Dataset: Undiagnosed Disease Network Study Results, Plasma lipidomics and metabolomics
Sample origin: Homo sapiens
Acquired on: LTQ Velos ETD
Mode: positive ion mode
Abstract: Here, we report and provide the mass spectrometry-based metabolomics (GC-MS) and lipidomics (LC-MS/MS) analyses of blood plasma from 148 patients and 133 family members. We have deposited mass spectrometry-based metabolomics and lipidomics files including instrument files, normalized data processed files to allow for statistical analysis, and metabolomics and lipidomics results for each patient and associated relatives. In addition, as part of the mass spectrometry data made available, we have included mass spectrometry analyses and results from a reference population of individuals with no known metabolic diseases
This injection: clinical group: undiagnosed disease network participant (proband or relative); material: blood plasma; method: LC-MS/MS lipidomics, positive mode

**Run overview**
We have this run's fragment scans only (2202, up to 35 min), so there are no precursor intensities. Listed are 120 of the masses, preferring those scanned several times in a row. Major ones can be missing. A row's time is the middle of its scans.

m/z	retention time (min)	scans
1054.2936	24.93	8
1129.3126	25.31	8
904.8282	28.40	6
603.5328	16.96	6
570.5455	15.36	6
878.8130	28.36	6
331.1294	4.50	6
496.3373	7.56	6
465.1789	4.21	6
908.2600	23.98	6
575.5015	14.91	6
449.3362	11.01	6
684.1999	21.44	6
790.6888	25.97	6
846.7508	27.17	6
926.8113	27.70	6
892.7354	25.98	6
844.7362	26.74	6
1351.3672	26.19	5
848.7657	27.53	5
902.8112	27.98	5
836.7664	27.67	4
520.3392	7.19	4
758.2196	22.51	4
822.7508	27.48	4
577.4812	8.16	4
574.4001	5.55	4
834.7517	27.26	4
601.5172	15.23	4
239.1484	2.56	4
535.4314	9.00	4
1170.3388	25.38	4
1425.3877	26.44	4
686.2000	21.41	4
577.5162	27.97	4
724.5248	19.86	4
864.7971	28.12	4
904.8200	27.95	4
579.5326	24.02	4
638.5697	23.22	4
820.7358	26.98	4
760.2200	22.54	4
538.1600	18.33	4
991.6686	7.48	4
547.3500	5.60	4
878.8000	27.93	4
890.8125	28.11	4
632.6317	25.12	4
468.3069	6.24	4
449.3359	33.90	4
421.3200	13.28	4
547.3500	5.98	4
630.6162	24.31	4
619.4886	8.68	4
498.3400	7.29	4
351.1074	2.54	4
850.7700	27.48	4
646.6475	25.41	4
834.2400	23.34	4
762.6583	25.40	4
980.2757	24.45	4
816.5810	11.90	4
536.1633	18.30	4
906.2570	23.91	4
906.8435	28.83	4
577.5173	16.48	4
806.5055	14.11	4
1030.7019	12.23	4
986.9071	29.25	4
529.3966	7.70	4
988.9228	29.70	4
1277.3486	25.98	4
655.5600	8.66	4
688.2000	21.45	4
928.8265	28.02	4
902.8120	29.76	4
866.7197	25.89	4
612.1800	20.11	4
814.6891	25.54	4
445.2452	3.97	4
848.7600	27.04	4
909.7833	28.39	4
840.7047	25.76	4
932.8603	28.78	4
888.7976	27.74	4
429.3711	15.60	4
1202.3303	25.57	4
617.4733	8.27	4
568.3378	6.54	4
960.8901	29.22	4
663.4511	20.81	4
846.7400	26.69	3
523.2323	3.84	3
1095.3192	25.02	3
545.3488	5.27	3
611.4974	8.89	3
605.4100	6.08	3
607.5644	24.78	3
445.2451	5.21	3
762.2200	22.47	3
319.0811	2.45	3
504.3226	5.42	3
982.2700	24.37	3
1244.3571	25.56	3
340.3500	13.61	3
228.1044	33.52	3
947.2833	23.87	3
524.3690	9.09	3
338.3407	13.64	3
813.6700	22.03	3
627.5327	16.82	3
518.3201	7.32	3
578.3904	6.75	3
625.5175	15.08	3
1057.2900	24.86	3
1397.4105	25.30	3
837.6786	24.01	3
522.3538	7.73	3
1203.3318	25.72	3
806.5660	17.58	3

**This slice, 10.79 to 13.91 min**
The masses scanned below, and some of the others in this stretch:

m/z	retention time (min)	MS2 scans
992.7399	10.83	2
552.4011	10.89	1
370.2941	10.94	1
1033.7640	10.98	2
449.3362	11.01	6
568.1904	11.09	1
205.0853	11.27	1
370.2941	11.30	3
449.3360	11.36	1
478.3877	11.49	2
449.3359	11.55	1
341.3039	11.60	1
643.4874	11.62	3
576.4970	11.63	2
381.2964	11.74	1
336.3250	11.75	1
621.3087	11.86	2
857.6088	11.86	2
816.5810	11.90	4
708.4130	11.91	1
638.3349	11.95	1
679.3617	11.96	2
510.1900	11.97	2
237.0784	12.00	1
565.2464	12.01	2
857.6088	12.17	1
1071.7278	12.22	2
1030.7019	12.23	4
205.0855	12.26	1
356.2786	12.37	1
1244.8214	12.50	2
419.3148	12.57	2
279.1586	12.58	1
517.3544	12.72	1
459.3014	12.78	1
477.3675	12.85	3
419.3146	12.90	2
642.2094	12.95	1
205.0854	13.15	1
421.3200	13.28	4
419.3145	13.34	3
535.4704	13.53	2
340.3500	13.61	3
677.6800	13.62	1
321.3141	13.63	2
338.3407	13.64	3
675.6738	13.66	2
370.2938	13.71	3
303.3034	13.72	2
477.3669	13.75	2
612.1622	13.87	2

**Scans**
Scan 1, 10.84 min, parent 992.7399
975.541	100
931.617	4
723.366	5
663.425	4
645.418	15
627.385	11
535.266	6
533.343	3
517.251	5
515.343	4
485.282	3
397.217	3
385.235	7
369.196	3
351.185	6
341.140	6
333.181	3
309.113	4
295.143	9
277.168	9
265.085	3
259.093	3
Best ion formula, uncertain: C50H106NO17+. This scan alone may not settle the call. Some main peaks are unassigned, so the spectrum may be mixed.

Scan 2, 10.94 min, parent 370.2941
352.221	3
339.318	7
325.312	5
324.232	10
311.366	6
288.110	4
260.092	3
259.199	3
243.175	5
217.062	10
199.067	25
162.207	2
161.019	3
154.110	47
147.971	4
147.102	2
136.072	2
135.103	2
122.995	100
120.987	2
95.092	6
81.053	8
Best ion formula, uncertain: C21H40NO4+. This scan alone may not settle the call.

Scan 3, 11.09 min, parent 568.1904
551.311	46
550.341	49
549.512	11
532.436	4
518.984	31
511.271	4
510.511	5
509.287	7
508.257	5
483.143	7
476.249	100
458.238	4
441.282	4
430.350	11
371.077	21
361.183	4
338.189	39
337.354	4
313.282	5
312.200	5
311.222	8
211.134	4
Likely siloxane background ion. This scan alone may not settle the call.

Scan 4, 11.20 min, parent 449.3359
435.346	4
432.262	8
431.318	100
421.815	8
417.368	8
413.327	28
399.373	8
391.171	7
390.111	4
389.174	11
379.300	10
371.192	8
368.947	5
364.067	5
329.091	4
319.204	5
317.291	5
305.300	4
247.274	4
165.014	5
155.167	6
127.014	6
Best ion formula, uncertain: C26H45N2O4+. Some main peaks are unassigned, so the spectrum may be mixed.

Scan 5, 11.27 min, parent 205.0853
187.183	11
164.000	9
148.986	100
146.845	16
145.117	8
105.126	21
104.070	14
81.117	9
Best ion formula, uncertain: C12H13O3+. This scan alone may not settle the call. Some main peaks are unassigned, so the spectrum may be mixed.

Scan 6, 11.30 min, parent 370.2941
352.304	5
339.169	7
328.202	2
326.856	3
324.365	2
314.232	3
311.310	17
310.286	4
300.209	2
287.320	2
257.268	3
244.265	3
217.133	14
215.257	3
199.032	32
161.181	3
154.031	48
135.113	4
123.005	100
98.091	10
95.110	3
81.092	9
Best ion formula, uncertain: C21H40NO4+. This scan alone may not settle the call. Some main peaks are unassigned, so the spectrum may be mixed.

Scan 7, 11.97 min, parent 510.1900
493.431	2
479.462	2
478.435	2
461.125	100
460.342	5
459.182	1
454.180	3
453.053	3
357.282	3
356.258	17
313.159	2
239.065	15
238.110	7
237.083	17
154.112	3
No annotation.

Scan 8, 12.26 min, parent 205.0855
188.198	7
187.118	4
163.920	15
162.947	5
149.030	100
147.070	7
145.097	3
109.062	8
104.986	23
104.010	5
Best ion formula, uncertain: C12H13O3+. This scan alone may not settle the call. Some main peaks are unassigned, so the spectrum may be mixed.

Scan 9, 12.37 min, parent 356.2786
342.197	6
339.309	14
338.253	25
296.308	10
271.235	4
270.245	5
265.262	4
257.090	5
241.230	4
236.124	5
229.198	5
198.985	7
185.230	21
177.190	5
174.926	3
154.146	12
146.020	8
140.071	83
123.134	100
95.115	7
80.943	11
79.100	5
Best ion formula, uncertain: C20H38NO4+. Some main peaks are unassigned, so the spectrum may be mixed.

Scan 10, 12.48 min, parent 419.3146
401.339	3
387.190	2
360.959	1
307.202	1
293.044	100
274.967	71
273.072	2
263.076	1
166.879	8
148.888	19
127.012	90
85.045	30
Best ion formula, uncertain: C26H43O4+. This scan alone may not settle the call. Some main peaks are unassigned, so the spectrum may be mixed.

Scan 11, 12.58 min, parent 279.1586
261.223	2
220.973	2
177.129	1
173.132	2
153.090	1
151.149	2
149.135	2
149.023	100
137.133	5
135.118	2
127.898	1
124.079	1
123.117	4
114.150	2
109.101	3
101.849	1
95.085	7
[M+H]+ of C16H22O4; a weak lead is Dibutyl phthalate, CCCCOC(=O)c1ccccc1C(=O)OCCCC or something close to it.
Peak formulas, by exact mass: 95.085 = C7H11+; 123.117 = C9H15+; 137.133 = C10H17+; 149.023 = C8H5O3+

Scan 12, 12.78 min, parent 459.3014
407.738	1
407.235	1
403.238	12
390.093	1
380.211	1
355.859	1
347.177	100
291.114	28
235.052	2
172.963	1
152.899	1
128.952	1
Best ion formula, uncertain: C28H44O3P+.
Peak formulas, by exact mass: 291.114 = C16H20O3P+; 347.177 = C20H28O3P+; 403.238 = C24H36O3P+ (C4H8 lost)
Candidates for C28H43O3P [M+H]+, with the chance of each: 45% bis(2,4-ditert-butylphenyl) hydrogen phosphite, CC(C)(C)c1ccc(OP(O)Oc2ccc(C(C)(C)C)cc2C(C)(C)C)c(C(C)(C)C)c1; 55% other

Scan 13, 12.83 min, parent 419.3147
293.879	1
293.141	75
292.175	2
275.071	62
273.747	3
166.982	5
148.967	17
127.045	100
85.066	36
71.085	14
Best ion formula, uncertain: C26H43O4+. Some main peaks are unassigned, so the spectrum may be mixed.

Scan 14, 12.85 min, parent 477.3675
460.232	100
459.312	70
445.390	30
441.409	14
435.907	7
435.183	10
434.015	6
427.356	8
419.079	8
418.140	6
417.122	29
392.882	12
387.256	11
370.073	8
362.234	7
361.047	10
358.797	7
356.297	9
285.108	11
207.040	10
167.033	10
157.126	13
Best ion formula, uncertain: C28H49N2O4+. This scan alone may not settle the call. Some main peaks are unassigned, so the spectrum may be mixed.

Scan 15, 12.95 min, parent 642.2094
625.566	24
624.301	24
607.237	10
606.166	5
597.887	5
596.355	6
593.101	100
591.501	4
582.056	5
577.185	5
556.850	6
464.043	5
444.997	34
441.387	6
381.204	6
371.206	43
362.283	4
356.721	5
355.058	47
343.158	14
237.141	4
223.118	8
Likely siloxane background ion. This scan alone may not settle the call.

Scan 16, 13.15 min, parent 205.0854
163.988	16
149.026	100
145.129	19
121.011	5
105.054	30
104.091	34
Best ion formula, uncertain: C12H13O3+. This scan alone may not settle the call. Some main peaks are unassigned, so the spectrum may be mixed.

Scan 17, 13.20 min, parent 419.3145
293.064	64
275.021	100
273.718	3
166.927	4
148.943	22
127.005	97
Best ion formula, uncertain: C26H43O4+. This scan alone may not settle the call. Some main peaks are unassigned, so the spectrum may be mixed.

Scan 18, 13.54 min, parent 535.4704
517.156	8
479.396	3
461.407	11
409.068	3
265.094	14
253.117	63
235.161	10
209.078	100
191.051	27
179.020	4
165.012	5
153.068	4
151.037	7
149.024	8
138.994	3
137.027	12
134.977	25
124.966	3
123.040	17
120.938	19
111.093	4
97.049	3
Ion formula C34H63O4+; adduct and structure open. This scan alone may not settle the call. Some main peaks are unassigned, so the spectrum may be mixed.

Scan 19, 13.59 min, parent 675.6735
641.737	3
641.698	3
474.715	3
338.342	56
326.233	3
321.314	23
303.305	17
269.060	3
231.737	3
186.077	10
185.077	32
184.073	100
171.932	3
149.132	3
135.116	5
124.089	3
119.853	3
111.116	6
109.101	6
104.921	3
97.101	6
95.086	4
Possibly a dimer of the ion at 338.342. Small ions: 111.116 C8H15+, 109.101 C8H13+, 97.101 C7H13+.

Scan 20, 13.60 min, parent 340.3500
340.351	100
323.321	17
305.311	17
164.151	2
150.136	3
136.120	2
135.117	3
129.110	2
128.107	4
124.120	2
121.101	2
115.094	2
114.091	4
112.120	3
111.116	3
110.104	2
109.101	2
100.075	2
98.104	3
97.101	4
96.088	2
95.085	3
Small ions: 135.117 C10H15+, 128.107 C7H14NO+, 121.101 C9H13+, 111.116 C8H15+, 109.101 C8H13+, 97.101 C7H13+, 95.085 C7H11+.

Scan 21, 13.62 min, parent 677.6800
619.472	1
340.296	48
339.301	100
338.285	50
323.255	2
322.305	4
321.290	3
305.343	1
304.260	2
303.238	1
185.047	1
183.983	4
Best ion formula, uncertain: C44H87N2O2+. What was isolated is the M+2 isotope of that ion.

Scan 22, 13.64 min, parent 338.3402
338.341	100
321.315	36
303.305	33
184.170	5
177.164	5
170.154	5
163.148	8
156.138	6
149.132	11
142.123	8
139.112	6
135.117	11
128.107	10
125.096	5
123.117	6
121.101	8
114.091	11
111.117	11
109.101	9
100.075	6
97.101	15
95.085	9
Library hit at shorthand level: FA 22:1 amide | C22H43NO | [M+H]+. Double-bond position and branching are not determined.
Peak formulas, by exact mass: 97.101 = C7H13+; 109.101 = C8H13+; 111.117 = C8H15+; 114.091 = C6H12NO+; 121.101 = C9H13+; 123.117 = C9H15+; 128.107 = C7H14NO+; 135.117 = C10H15+; 139.112 = C9H15O+; 142.123 = C8H16NO+; 149.132 = C11H17+; 156.138 = C9H18NO+; 163.148 = C12H19+; 170.154 = C10H20NO+; 177.164 = C13H21+; 184.170 = C11H22NO+; 303.305 = C22H39+ (H2O + NH3 lost); 321.315 = C22H41O+ (NH3 lost); 338.341 = C22H44NO+ precursor

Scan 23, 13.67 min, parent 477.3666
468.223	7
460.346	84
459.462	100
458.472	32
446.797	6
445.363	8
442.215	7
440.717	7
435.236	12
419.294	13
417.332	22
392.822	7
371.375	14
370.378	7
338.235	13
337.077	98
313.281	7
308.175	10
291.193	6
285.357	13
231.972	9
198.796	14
Best ion formula, uncertain: C28H49N2O4+. This scan alone may not settle the call. Some main peaks are unassigned, so the spectrum may be mixed.

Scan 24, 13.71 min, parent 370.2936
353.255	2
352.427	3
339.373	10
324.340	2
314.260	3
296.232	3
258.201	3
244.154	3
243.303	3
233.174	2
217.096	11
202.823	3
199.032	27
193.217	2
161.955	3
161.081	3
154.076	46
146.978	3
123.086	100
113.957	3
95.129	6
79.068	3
Best ion formula, uncertain: C21H40NO4+. This scan alone may not settle the call.

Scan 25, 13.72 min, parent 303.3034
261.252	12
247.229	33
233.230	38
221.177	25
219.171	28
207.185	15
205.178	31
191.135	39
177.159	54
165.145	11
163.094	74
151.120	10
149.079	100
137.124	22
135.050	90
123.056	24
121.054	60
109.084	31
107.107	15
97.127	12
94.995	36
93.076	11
Ion formula C22H39+; adduct and structure open. This scan alone may not settle the call. Some main peaks are unassigned, so the spectrum may be mixed.

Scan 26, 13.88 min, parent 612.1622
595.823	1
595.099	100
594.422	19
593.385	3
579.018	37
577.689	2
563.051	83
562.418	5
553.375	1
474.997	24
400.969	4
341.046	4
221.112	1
Likely siloxane background ion. This scan alone may not settle the call.

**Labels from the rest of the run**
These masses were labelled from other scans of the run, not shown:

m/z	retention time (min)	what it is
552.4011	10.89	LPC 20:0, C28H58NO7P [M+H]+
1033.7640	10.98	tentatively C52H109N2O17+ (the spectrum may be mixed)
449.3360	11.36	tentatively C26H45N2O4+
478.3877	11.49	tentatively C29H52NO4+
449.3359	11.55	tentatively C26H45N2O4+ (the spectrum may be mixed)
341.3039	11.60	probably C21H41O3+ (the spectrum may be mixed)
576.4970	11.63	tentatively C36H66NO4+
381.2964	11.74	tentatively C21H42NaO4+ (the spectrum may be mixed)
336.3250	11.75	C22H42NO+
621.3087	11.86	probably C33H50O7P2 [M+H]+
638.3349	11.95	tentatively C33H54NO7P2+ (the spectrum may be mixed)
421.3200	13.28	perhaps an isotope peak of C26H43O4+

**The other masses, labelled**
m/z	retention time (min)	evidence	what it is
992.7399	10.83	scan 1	tentatively C50H106NO17+ (the spectrum may be mixed)
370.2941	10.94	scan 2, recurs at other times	tentatively C21H40NO4+ (perhaps background, or a peak's tail)
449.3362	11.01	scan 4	tentatively C26H45N2O4+ (the spectrum may be mixed)
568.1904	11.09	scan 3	probably a siloxane background ion
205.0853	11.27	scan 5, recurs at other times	tentatively C12H13O3+ (the spectrum may be mixed) (perhaps background, or a peak's tail)
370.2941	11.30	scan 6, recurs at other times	tentatively C21H40NO4+ (the spectrum may be mixed) (perhaps background, or a peak's tail)
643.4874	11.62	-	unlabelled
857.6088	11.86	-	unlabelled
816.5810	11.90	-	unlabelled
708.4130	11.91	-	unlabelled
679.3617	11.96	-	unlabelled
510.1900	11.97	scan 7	unlabelled
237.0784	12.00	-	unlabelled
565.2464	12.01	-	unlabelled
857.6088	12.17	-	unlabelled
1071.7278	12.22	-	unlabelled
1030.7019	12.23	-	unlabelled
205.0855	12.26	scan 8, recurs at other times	tentatively C12H13O3+ (the spectrum may be mixed) (perhaps background, or a peak's tail)
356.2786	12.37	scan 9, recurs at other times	tentatively C20H38NO4+ (the spectrum may be mixed) (perhaps background, or a peak's tail)
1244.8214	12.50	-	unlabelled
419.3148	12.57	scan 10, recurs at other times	tentatively C26H43O4+ (the spectrum may be mixed) (perhaps background, or a peak's tail)
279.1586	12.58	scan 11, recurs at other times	tentatively Dibutyl phthalate or an isomer, C16H22O4 [M+H]+, usually a lab contaminant (perhaps background, or a peak's tail)
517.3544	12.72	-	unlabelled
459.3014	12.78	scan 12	tentatively C28H44O3P+
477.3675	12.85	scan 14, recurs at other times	tentatively C28H49N2O4+ (the spectrum may be mixed) (perhaps background, or a peak's tail)
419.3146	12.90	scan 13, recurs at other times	tentatively C26H43O4+ (the spectrum may be mixed) (perhaps background, or a peak's tail)
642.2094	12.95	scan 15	probably a siloxane background ion
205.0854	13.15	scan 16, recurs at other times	tentatively C12H13O3+ (the spectrum may be mixed) (perhaps background, or a peak's tail)
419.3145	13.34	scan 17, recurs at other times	tentatively C26H43O4+ (the spectrum may be mixed) (perhaps background, or a peak's tail)
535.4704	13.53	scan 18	probably C34H63O4+ (the spectrum may be mixed)
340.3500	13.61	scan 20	unlabelled
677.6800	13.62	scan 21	perhaps an isotope peak of C44H87N2O2+
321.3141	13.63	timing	probably [M+H-NH3]+ of the molecule that gives 338.3407 (putatively FA 22:1 amide), usually a lab contaminant
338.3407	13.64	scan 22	putatively FA 22:1 amide, C22H43NO [M+H]+, usually a lab contaminant
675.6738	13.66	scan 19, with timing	probably [2M+H]+ of the molecule that gives 338.3407 (putatively FA 22:1 amide), usually a lab contaminant
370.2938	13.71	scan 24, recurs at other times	tentatively C21H40NO4+ (perhaps background, or a peak's tail)
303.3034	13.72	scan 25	probably C22H39+ (the spectrum may be mixed)
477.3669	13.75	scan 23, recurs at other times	tentatively C28H49N2O4+ (the spectrum may be mixed) (perhaps background, or a peak's tail)
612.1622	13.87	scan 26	probably a siloxane background ion

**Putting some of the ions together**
- At 13.64 min, 3 masses probably come from one molecule, putatively FA 22:1 amide (C22H43NO), usually a lab contaminant: 338.3407 [M+H]+, 675.6738 [2M+H]+ and 321.3141 [M+H-NH3]+.